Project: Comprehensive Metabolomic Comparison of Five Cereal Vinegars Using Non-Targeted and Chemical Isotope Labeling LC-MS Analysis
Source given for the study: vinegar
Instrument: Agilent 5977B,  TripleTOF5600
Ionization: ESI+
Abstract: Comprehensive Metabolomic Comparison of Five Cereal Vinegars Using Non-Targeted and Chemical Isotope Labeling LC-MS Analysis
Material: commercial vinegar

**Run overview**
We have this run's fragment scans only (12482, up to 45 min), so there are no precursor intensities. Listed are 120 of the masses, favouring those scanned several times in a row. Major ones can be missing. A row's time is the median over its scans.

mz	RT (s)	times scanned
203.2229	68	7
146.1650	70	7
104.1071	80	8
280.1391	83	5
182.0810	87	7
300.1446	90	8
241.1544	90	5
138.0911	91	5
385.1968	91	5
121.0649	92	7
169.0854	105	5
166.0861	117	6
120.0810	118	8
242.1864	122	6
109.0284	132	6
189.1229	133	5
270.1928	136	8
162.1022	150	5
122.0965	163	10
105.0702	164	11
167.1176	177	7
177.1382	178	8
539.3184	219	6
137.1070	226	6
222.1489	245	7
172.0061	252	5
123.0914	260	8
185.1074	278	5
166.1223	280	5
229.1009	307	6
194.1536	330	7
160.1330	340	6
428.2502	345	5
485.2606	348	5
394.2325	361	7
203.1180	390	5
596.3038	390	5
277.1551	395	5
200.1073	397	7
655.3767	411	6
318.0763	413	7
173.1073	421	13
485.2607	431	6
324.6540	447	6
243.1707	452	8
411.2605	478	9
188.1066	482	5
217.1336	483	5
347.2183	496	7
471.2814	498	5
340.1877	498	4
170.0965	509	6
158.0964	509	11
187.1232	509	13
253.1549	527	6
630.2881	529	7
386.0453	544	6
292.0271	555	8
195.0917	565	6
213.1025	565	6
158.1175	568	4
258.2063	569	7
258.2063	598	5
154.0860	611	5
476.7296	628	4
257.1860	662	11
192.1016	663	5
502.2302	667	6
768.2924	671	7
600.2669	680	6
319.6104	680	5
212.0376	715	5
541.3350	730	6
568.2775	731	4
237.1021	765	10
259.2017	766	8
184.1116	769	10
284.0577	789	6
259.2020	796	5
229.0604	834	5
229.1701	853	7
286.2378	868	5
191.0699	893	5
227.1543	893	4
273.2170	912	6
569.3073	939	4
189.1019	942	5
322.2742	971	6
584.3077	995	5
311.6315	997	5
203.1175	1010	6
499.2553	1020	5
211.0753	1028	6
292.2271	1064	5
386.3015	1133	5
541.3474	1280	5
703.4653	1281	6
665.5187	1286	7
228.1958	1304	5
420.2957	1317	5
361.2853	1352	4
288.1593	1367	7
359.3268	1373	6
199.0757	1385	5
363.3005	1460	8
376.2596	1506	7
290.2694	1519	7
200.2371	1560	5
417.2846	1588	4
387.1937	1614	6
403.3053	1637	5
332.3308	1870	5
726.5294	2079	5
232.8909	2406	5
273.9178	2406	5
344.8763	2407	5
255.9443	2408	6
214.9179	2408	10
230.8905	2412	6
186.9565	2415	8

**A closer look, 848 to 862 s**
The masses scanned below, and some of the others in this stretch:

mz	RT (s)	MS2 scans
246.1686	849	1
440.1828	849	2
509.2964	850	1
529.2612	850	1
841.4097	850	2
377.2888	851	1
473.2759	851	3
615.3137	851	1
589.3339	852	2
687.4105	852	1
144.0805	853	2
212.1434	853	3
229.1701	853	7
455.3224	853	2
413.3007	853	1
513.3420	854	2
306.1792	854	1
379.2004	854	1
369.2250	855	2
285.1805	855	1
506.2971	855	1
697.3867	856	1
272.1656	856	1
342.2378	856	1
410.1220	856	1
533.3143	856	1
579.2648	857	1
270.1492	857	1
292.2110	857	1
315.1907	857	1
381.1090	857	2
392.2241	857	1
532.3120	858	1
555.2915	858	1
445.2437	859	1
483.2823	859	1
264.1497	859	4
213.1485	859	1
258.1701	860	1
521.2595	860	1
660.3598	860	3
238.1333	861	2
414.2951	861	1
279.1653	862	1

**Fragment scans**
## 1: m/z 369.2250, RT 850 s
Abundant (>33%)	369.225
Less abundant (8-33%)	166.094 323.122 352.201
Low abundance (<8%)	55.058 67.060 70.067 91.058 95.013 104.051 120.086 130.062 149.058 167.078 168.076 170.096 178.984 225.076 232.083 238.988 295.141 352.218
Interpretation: Precursor loses NH3 to 352.201. Low-mass fragments fit 95.013 C5H3O2+.

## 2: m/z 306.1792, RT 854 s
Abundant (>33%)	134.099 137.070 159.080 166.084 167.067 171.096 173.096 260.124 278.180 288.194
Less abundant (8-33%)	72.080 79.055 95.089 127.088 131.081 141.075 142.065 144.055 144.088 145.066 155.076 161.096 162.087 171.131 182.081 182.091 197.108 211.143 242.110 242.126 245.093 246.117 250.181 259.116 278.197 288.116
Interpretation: Low-mass fragments fit 142.065 C10H8N+, 127.088 C6H11N2O+, 79.055 C6H7+, 72.080 C4H10N+.

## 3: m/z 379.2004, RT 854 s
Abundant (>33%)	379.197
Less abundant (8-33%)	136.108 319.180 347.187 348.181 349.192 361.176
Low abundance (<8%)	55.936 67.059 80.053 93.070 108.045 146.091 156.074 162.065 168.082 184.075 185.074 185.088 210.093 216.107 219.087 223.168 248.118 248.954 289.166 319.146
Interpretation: Precursor loses CH2O to 349.192, C2H4O2 to 319.180. Low-mass fragments fit 93.070 C7H9+.

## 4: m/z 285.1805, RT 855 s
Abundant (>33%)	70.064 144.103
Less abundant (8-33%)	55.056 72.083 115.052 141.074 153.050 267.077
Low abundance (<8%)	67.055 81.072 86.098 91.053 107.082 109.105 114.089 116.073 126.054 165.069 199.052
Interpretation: Low-mass fragments fit 144.103 C7H14NO2+, 70.064 C4H8N+, 55.056 C4H7+.

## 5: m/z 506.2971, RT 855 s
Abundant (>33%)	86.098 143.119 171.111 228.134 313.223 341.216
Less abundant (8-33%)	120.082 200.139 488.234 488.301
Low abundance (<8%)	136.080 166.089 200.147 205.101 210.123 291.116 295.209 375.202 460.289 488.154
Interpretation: C25H40N5O6+; most likely C25H39N5O6 as [M+H]+. No structure assigned.
Peaks:
- 120.082 C8H10N+
- 143.119 C7H15N2O+
- 200.139 C9H18N3O2+
- 228.134 C10H18N3O3+
- 313.223 C15H29N4O3+

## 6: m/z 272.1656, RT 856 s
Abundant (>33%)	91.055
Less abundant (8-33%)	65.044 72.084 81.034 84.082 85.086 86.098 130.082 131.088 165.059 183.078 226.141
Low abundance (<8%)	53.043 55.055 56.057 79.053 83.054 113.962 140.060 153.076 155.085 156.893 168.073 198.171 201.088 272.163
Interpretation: Candidate ion formulas, none certain: C17H22NO2+, score 0.27. Low-mass fragments fit 91.055 C7H7+, 84.082 C5H10N+.

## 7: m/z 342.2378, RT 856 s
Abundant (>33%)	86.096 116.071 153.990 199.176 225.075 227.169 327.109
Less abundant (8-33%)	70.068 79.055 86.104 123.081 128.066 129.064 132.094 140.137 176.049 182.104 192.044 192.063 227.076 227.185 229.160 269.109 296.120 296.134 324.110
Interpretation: C17H32N3O4+; most likely C17H31N3O4 as [M+H]+. No structure assigned.

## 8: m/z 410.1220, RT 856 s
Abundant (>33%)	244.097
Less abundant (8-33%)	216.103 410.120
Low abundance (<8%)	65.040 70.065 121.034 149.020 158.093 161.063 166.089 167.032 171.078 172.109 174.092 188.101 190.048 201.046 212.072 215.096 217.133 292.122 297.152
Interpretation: Tentative composition C22H20NO7+.
Peaks:
- 216.103 C13H14NO2+
- 244.097 C14H14NO3+
- 410.120 C22H20NO7+ (precursor)

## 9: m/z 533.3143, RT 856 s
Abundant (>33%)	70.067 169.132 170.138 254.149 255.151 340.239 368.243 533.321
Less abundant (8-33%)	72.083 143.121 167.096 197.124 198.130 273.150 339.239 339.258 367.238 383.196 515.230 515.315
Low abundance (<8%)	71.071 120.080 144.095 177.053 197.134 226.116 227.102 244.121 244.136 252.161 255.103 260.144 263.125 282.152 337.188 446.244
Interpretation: C27H42N5O6+; most likely C27H41N5O6 as [M+H]+. No structure assigned. The selected precursor is its M+1 isotope peak.

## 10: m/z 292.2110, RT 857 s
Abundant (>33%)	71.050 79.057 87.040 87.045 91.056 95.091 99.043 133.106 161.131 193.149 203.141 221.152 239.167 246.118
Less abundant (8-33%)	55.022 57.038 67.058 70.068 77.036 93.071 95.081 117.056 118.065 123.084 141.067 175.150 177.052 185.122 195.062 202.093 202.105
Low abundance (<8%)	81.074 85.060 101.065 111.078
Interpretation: Low-mass fragments fit 118.065 C8H8N+, 117.056 C5H9O3+, 91.056 C7H7+, 87.045 C4H7O2+, 71.050 C4H7O+.

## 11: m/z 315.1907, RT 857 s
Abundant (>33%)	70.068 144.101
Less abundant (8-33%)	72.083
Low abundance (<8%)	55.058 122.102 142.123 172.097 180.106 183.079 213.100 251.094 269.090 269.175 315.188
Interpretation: Tentative composition C15H27N2O5+.

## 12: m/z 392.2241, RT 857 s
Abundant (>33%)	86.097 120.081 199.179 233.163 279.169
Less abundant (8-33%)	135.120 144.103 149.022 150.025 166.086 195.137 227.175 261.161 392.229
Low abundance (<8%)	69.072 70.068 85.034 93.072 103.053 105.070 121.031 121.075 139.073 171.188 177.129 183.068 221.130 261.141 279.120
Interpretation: Low-mass fragments fit 144.103 C7H14NO2+, 120.081 C8H10N+, 86.097 C5H12N+.

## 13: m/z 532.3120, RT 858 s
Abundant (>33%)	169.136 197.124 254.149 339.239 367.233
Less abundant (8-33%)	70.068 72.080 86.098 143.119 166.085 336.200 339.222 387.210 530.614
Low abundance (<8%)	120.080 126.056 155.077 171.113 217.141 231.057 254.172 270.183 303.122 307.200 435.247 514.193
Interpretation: C27H42N5O6+; most likely C27H41N5O6 as [M+H]+. No structure assigned.
Possible structures for C27H41N5O6 [M+H]+ (probability):
- CCC(C)C(NC(=O)CNC(=O)C(NC(=O)C1CCCN1)C(C)C)C(=O)NC(Cc1ccccc1)C(=O)O (in silico), p=7%
- CC(C)CC(NC(=O)CNC(=O)C(NC(=O)C1CCCN1)C(C)C)C(=O)NC(Cc1ccccc1)C(=O)O (in silico), p=4%
- not listed, p=89%
Peaks:
- 72.080 C4H10N+
- 86.098 C5H12N+
- 126.056 C6H8NO2+
- 143.119 C7H15N2O+
- 171.113 C8H15N2O2+
- 197.124 C5H17N4O4+
- 339.222 C13H31N4O6+
- 339.239 C17H31N4O3+
- 367.233 C18H31N4O4+
- 387.210 C25H27N2O2+

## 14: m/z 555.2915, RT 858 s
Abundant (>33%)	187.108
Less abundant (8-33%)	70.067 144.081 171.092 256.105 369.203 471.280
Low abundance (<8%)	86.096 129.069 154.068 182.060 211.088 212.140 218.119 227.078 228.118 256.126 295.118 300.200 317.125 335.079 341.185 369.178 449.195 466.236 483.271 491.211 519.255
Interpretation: Low-mass fragments fit 144.081 C10H10N+, 86.096 C5H12N+.

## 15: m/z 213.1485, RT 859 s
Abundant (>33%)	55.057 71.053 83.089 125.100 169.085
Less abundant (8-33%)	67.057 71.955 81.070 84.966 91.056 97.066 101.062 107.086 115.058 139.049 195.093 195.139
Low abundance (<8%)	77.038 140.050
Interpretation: Tentative composition C12H21O3+. Some main peaks are unassigned, so the spectrum may be mixed.

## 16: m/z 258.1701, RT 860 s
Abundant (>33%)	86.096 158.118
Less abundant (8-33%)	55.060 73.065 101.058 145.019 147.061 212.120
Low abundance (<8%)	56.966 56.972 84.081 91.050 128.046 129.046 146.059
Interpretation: Candidate ion formulas, none certain: C13H24NO4+, score 0.48. Low-mass fragments fit 86.096 C5H12N+, 84.081 C5H10N+.

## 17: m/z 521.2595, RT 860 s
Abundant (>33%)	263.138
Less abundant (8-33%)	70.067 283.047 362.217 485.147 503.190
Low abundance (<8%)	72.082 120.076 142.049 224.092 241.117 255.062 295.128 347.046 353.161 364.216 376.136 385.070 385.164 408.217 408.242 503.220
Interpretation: Tentative composition C23H38N4NaO8+. Another ion of the same compound would help confirm this.
Peaks:
- 72.082 C4H10N+
- 120.076 C3H10N3O2+
- 241.117 C9H18N2NaO4+
- 353.161 C18H25O7+
- 408.242 C22H34NO6+

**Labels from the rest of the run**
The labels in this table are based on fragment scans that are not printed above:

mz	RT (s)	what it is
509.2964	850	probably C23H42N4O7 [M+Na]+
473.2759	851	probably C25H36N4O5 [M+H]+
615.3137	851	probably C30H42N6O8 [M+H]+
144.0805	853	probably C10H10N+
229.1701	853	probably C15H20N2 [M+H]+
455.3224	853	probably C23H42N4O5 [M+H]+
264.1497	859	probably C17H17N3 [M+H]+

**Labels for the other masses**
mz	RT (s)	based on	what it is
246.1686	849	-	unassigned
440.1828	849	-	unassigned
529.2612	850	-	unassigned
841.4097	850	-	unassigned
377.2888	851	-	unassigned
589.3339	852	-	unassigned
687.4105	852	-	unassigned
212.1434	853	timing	probably [M+H-NH3]+ of the molecule that gives 229.1701 (C15H20N2)
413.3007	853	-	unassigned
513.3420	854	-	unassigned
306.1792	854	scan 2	unassigned
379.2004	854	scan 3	unassigned
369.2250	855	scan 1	unassigned
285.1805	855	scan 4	unassigned
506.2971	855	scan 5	probably C25H39N5O6 [M+H]+
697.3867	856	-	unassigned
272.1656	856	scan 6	unassigned
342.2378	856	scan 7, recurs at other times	probably C17H31N3O4 [M+H]+ (perhaps background, or a peak's tail)
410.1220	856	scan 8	tentatively C22H20NO7+
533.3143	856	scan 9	perhaps an isotope peak of C27H42N5O6+
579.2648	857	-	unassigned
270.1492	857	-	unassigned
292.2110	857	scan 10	unassigned
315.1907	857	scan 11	tentatively C15H27N2O5+
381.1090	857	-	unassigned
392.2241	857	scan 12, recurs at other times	unassigned (perhaps background, or a peak's tail)
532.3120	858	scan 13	probably C27H41N5O6 [M+H]+
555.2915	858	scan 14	unassigned
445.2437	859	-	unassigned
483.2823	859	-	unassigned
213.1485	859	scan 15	tentatively C12H21O3+ (the spectrum may be mixed)
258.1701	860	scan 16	unassigned
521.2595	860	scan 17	tentatively C23H38N4NaO8+
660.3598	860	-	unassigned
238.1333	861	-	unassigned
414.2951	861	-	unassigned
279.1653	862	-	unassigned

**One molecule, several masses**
- At 853 s, 2 masses probably come from one molecule, C15H20N2: 229.1701 [M+H]+ and 212.1434 [M+H-NH3]+.